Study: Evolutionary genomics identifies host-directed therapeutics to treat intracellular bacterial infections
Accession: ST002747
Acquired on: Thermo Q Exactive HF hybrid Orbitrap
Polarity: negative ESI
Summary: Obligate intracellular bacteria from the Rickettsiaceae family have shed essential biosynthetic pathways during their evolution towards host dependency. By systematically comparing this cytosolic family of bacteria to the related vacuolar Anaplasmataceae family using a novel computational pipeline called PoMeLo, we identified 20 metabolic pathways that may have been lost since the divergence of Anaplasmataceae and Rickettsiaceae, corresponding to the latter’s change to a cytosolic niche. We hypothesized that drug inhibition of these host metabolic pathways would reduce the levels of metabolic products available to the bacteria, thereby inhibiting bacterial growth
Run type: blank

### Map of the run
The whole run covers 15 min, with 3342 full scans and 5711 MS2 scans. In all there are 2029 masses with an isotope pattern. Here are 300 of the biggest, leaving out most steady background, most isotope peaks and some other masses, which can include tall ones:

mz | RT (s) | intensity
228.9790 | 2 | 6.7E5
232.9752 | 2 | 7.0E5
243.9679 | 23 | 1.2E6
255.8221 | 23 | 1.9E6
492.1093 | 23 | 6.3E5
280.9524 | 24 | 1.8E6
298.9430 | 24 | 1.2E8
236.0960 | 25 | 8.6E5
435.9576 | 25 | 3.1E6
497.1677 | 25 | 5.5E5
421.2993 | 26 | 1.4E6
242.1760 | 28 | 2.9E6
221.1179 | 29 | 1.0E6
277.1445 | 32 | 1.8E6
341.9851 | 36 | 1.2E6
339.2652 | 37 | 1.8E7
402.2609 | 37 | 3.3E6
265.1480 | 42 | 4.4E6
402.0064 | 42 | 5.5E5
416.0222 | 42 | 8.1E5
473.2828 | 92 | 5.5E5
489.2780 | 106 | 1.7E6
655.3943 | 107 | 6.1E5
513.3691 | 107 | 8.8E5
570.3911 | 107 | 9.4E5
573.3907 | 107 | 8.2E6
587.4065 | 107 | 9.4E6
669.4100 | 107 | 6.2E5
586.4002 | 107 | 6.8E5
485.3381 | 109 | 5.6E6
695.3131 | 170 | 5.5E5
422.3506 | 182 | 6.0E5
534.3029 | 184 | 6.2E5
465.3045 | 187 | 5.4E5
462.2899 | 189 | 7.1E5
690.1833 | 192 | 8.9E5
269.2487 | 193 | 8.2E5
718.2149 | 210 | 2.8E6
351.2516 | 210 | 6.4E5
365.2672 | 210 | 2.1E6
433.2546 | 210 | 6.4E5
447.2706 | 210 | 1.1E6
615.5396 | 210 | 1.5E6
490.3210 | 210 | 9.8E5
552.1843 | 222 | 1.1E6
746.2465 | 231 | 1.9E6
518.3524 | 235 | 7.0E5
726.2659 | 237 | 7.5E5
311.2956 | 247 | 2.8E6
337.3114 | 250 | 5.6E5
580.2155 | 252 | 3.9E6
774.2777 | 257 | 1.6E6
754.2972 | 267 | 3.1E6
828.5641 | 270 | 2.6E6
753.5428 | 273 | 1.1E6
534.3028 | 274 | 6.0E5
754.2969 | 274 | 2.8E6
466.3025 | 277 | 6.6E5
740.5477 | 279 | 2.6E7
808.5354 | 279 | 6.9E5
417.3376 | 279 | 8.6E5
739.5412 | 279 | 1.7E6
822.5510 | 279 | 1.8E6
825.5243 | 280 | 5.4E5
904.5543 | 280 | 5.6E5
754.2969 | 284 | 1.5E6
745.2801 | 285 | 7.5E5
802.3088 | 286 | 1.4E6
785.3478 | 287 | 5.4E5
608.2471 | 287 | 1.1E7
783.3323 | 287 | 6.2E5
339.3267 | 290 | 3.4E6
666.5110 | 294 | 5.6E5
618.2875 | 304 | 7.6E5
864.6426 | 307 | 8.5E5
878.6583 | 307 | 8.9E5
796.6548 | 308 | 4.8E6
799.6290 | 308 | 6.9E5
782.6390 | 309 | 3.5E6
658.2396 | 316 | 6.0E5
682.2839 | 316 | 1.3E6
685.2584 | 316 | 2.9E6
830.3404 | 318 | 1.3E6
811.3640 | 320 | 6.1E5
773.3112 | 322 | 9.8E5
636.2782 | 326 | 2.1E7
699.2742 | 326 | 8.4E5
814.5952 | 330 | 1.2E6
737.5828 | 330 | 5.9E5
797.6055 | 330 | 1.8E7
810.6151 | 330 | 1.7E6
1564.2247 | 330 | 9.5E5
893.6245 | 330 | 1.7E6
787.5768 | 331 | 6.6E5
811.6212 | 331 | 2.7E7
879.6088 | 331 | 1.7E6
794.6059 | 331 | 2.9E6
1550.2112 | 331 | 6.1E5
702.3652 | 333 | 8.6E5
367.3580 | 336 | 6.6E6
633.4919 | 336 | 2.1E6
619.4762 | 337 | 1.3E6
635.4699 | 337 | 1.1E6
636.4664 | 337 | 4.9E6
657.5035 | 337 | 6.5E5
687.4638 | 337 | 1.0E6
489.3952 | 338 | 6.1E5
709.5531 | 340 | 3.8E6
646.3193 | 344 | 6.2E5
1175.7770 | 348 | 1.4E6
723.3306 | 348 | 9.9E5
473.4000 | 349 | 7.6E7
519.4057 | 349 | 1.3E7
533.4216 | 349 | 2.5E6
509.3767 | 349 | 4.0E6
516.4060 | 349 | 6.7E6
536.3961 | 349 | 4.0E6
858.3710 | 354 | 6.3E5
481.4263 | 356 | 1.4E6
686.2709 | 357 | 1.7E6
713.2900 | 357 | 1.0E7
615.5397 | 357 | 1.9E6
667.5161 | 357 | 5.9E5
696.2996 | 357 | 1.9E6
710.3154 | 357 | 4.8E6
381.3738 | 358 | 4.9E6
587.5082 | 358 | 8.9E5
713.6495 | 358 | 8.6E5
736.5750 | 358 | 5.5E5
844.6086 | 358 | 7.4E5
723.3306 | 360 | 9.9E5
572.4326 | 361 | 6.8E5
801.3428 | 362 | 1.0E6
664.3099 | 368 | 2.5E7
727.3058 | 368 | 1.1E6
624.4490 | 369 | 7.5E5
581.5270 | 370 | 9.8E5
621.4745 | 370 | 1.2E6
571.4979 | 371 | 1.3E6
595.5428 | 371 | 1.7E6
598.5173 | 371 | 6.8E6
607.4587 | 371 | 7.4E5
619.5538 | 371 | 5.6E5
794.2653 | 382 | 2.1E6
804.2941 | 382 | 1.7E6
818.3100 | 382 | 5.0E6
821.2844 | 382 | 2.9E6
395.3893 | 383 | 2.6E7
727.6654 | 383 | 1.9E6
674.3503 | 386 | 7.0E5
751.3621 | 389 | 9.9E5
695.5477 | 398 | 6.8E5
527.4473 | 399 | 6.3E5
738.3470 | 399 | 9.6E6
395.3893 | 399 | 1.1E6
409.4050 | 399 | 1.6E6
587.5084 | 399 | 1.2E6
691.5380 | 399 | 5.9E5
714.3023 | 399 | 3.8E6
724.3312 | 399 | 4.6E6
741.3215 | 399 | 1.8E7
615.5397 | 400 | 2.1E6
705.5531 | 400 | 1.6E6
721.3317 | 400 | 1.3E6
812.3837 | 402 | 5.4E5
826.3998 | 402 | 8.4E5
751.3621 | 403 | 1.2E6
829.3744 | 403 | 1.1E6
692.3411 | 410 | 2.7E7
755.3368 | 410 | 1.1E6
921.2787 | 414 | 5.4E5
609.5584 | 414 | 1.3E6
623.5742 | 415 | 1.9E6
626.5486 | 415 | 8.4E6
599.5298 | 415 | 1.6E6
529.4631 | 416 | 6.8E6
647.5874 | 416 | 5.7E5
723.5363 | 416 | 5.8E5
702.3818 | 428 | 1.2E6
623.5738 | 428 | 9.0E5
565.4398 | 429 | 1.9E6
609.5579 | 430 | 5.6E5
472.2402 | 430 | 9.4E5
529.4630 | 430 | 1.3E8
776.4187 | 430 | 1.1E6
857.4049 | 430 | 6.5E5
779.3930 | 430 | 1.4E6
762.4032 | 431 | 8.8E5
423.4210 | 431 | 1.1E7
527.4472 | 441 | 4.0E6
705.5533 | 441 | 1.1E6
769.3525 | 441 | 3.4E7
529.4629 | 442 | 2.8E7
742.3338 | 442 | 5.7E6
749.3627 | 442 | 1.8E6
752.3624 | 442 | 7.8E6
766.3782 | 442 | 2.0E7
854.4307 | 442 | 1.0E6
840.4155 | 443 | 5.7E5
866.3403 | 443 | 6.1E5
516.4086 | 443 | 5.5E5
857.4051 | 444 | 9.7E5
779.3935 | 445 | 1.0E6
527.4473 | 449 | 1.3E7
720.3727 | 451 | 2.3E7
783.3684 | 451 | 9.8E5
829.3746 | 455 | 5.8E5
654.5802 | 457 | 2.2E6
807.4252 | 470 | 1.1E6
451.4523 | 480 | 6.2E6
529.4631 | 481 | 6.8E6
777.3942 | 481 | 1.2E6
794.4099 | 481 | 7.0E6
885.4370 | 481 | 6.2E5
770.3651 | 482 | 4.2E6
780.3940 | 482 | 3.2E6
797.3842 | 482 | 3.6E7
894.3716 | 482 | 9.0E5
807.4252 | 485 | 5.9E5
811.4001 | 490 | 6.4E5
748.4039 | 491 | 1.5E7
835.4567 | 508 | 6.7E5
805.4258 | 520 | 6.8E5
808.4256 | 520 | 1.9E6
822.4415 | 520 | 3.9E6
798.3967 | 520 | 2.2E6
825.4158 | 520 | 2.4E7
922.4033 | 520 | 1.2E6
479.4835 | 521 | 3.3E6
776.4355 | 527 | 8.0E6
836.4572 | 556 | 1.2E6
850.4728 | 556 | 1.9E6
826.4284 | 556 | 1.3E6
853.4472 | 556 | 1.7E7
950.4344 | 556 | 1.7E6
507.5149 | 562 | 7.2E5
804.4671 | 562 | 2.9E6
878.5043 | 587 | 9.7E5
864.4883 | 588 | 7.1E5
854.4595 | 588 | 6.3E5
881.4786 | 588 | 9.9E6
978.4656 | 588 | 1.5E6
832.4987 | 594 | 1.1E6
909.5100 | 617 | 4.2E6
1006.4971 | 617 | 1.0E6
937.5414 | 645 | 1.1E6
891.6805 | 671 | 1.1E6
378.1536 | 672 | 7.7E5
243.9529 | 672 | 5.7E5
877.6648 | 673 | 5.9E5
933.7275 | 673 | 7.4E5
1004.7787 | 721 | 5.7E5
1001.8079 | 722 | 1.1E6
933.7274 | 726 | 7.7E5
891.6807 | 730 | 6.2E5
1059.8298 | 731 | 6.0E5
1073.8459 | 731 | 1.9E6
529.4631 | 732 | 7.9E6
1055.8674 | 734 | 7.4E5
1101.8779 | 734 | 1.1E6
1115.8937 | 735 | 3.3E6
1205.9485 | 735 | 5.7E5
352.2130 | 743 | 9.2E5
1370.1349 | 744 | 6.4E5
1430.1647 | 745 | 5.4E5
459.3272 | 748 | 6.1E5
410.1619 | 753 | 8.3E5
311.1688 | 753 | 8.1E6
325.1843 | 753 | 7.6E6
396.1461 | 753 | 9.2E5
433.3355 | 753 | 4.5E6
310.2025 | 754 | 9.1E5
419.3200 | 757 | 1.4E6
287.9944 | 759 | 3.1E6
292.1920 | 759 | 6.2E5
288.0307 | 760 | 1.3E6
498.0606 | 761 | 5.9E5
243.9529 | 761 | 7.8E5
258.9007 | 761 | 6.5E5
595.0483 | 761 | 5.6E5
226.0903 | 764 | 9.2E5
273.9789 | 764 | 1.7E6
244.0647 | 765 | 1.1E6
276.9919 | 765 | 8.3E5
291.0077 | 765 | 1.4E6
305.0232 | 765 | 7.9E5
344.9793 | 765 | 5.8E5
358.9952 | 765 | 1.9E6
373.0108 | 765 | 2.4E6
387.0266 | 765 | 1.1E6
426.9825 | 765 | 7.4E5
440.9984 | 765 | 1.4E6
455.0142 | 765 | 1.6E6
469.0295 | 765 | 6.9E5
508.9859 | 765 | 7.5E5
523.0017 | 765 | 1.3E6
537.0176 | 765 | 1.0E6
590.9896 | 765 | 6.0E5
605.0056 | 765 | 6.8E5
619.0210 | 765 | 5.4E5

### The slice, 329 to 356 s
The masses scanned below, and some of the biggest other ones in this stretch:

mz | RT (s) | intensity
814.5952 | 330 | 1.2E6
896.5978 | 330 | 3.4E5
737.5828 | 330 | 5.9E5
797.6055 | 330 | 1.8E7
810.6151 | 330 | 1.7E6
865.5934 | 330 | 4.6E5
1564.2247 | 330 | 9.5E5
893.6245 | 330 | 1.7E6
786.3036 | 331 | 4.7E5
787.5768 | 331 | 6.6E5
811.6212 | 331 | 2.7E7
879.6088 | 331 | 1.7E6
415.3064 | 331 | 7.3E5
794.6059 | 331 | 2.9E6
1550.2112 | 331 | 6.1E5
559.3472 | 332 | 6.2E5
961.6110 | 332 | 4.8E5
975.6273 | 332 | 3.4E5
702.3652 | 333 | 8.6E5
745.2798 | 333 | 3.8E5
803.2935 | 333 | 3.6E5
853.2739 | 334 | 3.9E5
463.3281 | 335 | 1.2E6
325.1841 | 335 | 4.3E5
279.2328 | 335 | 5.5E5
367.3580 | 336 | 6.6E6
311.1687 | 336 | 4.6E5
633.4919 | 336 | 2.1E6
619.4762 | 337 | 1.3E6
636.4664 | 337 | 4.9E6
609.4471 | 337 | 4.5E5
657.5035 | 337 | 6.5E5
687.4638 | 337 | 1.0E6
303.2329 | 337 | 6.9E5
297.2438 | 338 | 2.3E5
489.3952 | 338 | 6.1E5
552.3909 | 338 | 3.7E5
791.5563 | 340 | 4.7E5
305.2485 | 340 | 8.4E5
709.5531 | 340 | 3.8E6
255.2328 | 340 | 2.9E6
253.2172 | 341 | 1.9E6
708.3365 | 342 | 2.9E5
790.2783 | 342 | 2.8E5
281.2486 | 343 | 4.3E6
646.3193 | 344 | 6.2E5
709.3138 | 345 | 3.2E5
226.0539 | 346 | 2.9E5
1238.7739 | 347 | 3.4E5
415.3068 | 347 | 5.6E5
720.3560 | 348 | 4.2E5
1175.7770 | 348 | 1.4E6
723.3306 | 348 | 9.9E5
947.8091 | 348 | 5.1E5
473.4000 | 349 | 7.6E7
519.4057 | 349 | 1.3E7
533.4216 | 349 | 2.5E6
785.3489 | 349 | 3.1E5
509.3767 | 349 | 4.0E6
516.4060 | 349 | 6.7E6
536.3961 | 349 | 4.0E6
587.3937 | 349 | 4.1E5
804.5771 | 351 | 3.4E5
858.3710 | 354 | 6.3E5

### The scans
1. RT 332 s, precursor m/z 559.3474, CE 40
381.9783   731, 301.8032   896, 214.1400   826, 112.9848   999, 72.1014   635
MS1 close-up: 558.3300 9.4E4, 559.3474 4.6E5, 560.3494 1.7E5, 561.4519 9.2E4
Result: Best ion formula, uncertain: C27H52NaO10-. Another ion of the same compound would help confirm this. Much of the strong signal is not assigned to this ion.

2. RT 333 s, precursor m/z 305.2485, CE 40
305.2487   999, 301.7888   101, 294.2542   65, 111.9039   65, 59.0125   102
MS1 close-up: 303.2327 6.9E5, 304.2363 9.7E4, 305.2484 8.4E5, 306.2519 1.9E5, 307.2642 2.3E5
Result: Best ion formula, uncertain: C20H33O2-.

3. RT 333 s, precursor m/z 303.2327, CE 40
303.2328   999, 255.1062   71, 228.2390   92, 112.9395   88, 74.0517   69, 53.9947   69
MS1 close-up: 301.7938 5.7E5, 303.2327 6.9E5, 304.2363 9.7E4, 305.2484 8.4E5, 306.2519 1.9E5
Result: Composition C20H31O2-; not identified further. This scan alone may not settle the call.

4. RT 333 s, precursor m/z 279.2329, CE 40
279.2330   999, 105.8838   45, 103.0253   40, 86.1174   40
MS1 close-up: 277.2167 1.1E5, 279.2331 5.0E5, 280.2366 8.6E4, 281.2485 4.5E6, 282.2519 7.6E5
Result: Best ion formula, uncertain: C18H31O2-.

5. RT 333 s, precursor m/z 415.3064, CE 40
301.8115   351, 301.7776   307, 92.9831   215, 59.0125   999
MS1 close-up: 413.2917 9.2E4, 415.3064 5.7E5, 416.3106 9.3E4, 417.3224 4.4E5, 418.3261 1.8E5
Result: Best ion formula, uncertain: C23H43O6-. This scan alone may not settle the call.

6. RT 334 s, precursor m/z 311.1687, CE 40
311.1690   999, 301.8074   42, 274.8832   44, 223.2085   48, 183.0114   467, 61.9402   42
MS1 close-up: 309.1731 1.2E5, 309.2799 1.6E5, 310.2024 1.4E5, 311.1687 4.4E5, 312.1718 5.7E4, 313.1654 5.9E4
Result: C17H27O3S-; most likely C17H28O3S as [M-H]-. No structure assigned. Estimated probability 0.74.
Peaks:
311.1690 precursor
183.0114 C8H7O3S- (loss of C9H20)
Candidates for C17H28O3S [M-H]-, with the chance of each:
C11-LAS, CCCCCCC(CCCC)c1ccc(S(=O)(=O)O)cc1 (0.28)
4-undecan-3-ylbenzenesulfonic acid, CCCCCCCCC(CC)c1ccc(S(=O)(=O)O)cc1 (0.10)
4-undecylbenzenesulfonic acid, CCCCCCCCCCCc1ccc(S(=O)(=O)O)cc1 (0.03)
other (0.59)

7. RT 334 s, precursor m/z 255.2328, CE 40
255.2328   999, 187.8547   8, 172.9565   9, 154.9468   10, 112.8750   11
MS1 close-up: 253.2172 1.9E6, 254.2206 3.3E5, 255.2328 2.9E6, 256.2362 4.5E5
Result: Best ion formula, uncertain: C16H31O2-.

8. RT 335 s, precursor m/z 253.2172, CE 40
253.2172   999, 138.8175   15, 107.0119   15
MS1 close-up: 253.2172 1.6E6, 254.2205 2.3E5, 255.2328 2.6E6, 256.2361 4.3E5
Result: Best ion formula, uncertain: C16H29O2-. This scan alone may not settle the call.

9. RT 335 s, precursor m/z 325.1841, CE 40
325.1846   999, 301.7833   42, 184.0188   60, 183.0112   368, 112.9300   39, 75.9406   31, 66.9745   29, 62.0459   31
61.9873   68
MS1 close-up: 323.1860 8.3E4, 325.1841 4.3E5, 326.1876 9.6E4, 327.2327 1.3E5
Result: Best ion formula, uncertain: C18H29O3S-. This scan alone may not settle the call. Estimated probability 0.88.
Peaks:
325.1846 precursor
183.0112 C8H7O3S- (loss of C10H22)

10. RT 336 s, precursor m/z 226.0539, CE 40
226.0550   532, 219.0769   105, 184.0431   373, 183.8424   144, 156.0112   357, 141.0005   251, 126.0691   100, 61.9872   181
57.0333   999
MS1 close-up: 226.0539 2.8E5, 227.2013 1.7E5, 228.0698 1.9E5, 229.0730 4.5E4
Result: Composition C10H12NO3S-; not identified further. This scan alone may not settle the call.

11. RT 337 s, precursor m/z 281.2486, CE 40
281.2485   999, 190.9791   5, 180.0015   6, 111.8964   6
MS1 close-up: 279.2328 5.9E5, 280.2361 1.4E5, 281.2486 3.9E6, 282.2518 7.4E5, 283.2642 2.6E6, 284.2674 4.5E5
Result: Best ion formula, uncertain: C18H33O2-.

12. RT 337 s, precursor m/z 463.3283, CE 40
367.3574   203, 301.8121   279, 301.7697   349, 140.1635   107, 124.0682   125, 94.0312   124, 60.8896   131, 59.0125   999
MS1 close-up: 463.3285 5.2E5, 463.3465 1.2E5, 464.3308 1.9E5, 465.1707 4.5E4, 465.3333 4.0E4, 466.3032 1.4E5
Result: Best ion formula, uncertain: C24H47O8-. This scan alone may not settle the call. Much of the strong signal is not assigned to this ion.

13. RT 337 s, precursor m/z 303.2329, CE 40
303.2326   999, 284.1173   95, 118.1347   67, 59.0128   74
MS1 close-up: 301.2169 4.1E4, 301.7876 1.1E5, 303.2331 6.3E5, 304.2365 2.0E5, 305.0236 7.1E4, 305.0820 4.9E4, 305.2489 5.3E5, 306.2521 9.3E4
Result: Composition C20H31O2-; not identified further. This scan alone may not settle the call.

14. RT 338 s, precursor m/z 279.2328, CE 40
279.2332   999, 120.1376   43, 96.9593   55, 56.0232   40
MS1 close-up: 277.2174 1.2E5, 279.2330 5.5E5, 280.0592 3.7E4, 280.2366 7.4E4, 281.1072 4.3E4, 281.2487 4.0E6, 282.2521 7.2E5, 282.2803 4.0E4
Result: Best ion formula, uncertain: C18H31O2-.

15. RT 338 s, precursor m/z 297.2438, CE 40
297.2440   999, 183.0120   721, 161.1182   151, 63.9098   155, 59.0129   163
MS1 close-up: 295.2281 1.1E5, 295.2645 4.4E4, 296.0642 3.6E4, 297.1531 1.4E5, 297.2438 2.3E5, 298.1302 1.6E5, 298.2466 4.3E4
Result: Composition C18H33O3-; not identified further.

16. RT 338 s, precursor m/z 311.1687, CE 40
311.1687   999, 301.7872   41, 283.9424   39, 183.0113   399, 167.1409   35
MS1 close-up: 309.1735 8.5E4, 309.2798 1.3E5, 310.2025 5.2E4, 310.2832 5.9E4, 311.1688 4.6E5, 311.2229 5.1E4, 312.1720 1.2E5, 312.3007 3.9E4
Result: Best ion formula, uncertain: C17H27O3S-. Estimated probability 0.67.
Peaks:
311.1687 precursor
183.0113 C8H7O3S- (loss of C9H20)
Candidates for C17H28O3S [M-H]-, with the chance of each:
C11-LAS, CCCCCCC(CCCC)c1ccc(S(=O)(=O)O)cc1 (0.18)
4-undecan-3-ylbenzenesulfonic acid, CCCCCCCCC(CC)c1ccc(S(=O)(=O)O)cc1 (0.08)
4-undecylbenzenesulfonic acid, CCCCCCCCCCCc1ccc(S(=O)(=O)O)cc1 (0.04)
other (0.70)

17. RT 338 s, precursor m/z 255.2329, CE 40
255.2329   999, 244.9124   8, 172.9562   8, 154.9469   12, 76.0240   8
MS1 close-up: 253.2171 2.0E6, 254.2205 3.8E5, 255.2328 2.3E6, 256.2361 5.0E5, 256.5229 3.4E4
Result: Best ion formula, uncertain: C16H31O2-.

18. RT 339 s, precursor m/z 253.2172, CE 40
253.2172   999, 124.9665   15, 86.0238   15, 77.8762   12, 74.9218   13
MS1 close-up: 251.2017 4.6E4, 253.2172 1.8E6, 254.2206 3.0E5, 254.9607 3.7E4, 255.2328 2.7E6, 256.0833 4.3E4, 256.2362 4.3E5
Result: Best ion formula, uncertain: C16H29O2-.

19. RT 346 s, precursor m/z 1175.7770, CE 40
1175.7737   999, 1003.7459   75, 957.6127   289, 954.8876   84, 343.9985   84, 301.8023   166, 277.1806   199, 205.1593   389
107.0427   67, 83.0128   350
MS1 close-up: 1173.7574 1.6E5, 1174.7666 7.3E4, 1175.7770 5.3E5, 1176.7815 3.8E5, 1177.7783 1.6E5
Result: [M-H]- of C73H108O12; best candidate, uncertain: Antioxidant 1010, CC(C)(C)c1cc(CCC(=O)OCC(COC(=O)CCc2cc(C(C)(C)C)c(O)c(C(C)(C)C)c2)(COC(=O)CCc2cc(C(C)(C)C)c(O)c(C(C)(C)C)c2)COC(=O)CCc2cc(C(C)(C)C)c(O)c(C(C)(C)C)c2)cc(C(C)(C)C)c1O. Estimated probability 0.56.
Peaks:
1175.7737 precursor
957.6127 C58H85O11-
277.1806 C17H25O3-
205.1593 C14H21O-
Candidates for C73H108O12 [M-H]-, with the chance of each:
Antioxidant 1010, CC(C)(C)c1cc(CCC(=O)OCC(COC(=O)CCc2cc(C(C)(C)C)c(O)c(C(C)(C)C)c2)(COC(=O)CCc2cc(C(C)(C)C)c(O)c(C(C)(C)C)c2)COC(=O)CCc2cc(C(C)(C)C)c(O)c(C(C)(C)C)c2)cc(C(C)(C)C)c1O (0.56)
CC(OC(=O)CCc1cc(C(C)(C)C)c(O)c(C(C)(C)C)c1)C(OC(=O)CCc1cc(C(C)(C)C)c(O)c(C(C)(C)C)c1)C(COC(=O)CCc1cc(C(C)(C)C)c(O)c(C(C)(C)C)c1)OC(=O)CCc1cc(C(C)(C)C)c(O)c(C(C)(C)C)c1 (0.09)
CC(C)(C)c1cc(CCC(=O)OCC(C)(COC(=O)CCc2cc(C(C)(C)C)c(O)c(C(C)(C)C)c2)C(OC(=O)CCc2cc(C(C)(C)C)c(O)c(C(C)(C)C)c2)OC(=O)CCc2cc(C(C)(C)C)c(O)c(C(C)(C)C)c2)cc(C(C)(C)C)c1O (0.07)
CC(C)(C)c1cc(CCC(=O)OCC(C)(C)C(OC(=O)CCc2cc(C(C)(C)C)c(O)c(C(C)(C)C)c2)(OC(=O)CCc2cc(C(C)(C)C)c(O)c(C(C)(C)C)c2)OC(=O)CCc2cc(C(C)(C)C)c(O)c(C(C)(C)C)c2)cc(C(C)(C)C)c1O (0.06)
other (0.22)

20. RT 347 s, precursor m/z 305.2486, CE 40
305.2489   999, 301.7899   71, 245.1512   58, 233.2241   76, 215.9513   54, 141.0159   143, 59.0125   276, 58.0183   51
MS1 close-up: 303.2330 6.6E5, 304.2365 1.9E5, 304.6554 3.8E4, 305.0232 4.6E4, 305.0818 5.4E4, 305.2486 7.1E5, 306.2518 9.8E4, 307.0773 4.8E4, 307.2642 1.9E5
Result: Best ion formula, uncertain: C20H33O2-.

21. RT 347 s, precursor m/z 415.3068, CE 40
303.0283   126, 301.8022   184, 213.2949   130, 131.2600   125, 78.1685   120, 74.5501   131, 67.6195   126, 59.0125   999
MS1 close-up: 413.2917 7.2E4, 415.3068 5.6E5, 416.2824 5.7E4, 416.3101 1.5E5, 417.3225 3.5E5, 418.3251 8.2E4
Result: Best ion formula, uncertain: C23H43O6-.

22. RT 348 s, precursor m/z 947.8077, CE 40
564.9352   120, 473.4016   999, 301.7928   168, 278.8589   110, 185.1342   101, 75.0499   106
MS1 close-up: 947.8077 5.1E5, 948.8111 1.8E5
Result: Best ion formula, uncertain: C62H107O6-. Estimated probability 0.52.
Peaks:
473.4016 C31H53O3-
185.1342 C14H17-

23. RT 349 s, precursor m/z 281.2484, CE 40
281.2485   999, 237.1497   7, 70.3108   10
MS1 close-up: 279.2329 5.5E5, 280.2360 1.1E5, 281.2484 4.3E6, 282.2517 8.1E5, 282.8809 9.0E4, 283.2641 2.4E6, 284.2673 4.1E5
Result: Best ion formula, uncertain: C18H33O2-. This scan alone may not settle the call.

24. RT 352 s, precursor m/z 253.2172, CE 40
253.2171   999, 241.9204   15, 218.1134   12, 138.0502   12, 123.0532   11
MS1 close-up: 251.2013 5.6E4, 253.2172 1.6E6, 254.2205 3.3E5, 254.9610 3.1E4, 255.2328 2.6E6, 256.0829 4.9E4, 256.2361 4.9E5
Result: Best ion formula, uncertain: C16H29O2-.

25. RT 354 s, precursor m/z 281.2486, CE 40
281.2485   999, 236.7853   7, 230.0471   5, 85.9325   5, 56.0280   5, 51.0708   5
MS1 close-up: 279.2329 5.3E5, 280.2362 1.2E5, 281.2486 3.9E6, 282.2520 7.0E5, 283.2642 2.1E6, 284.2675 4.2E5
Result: Best ion formula, uncertain: C18H33O2-.

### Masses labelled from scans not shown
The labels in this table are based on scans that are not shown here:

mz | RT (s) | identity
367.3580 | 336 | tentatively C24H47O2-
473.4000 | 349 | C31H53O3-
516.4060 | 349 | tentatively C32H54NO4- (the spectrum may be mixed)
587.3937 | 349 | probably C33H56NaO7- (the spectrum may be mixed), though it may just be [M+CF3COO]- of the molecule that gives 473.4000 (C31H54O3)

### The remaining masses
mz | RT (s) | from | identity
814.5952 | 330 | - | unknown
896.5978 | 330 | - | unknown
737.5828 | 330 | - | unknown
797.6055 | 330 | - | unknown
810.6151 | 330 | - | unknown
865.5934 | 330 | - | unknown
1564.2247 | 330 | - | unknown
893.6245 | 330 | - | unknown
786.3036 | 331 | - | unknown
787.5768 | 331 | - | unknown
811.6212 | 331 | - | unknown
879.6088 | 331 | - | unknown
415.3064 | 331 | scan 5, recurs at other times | tentatively C23H43O6- (perhaps background, or a peak's tail)
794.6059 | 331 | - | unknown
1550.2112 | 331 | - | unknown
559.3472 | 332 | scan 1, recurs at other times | tentatively C27H52NaO10- (the spectrum may be mixed) (perhaps background, or a peak's tail)
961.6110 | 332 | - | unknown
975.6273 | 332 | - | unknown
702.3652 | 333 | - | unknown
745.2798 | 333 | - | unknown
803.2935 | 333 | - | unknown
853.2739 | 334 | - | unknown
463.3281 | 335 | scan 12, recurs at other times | tentatively C24H47O8- (the spectrum may be mixed) (perhaps background, or a peak's tail)
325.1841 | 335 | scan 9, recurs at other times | tentatively C18H29O3S- (perhaps background, or a peak's tail)
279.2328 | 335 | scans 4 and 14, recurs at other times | tentatively C18H31O2- (perhaps background, or a peak's tail)
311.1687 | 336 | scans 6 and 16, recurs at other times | probably C17H28O3S [M-H]- (perhaps background, or a peak's tail)
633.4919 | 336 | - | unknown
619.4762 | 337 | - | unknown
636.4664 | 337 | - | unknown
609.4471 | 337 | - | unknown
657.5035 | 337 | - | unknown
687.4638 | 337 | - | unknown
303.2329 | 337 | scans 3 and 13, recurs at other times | probably C20H31O2- (perhaps background, or a peak's tail)
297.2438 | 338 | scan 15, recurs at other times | probably C18H33O3- (perhaps background, or a peak's tail)
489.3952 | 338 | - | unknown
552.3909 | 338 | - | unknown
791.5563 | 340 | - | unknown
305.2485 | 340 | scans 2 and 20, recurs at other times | tentatively C20H33O2- (perhaps background, or a peak's tail)
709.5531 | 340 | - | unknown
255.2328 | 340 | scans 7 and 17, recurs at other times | tentatively C16H31O2- (perhaps background, or a peak's tail)
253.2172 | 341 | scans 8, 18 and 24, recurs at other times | tentatively C16H29O2- (perhaps background, or a peak's tail)
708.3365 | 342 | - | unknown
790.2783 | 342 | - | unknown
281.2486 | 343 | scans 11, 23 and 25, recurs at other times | tentatively C18H33O2- (perhaps background, or a peak's tail)
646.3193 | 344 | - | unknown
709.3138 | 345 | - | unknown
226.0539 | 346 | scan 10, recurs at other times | probably C10H12NO3S- (perhaps background, or a peak's tail)
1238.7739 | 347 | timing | probably [M+NO3]- of the molecule that gives 1175.7770 (tentatively Antioxidant 1010), usually a lab contaminant
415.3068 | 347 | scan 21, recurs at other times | tentatively C23H43O6- (perhaps background, or a peak's tail)
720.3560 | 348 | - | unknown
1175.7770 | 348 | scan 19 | tentatively Antioxidant 1010, C73H108O12 [M-H]-, usually a lab contaminant
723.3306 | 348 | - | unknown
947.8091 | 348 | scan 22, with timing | probably [2M-H]- of the molecule that gives 473.4000 (C31H54O3)
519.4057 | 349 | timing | probably [M+HCOO]- of the molecule that gives 473.4000 (C31H54O3)
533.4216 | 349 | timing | probably [M+CH3COO]- of the molecule that gives 473.4000 (C31H54O3)
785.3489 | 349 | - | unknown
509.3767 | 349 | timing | probably [M+Cl]- of the molecule that gives 473.4000 (C31H54O3)
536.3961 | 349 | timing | probably [M+NO3]- of the molecule that gives 473.4000 (C31H54O3)
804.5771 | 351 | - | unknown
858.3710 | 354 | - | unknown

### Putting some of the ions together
- At 348 s, 2 masses probably come from one molecule, tentatively Antioxidant 1010 (C73H108O12), usually a lab contaminant: 1175.7770 [M-H]- and 1238.7739 [M+NO3]-.
- At 349 s, 6 masses probably come from one molecule, C31H54O3: 473.4000 [M-H]-, 519.4057 [M+HCOO]-, 533.4216 [M+CH3COO]-, 509.3767 [M+Cl]-, 536.3961 [M+NO3]- and 947.8091 [2M-H]-.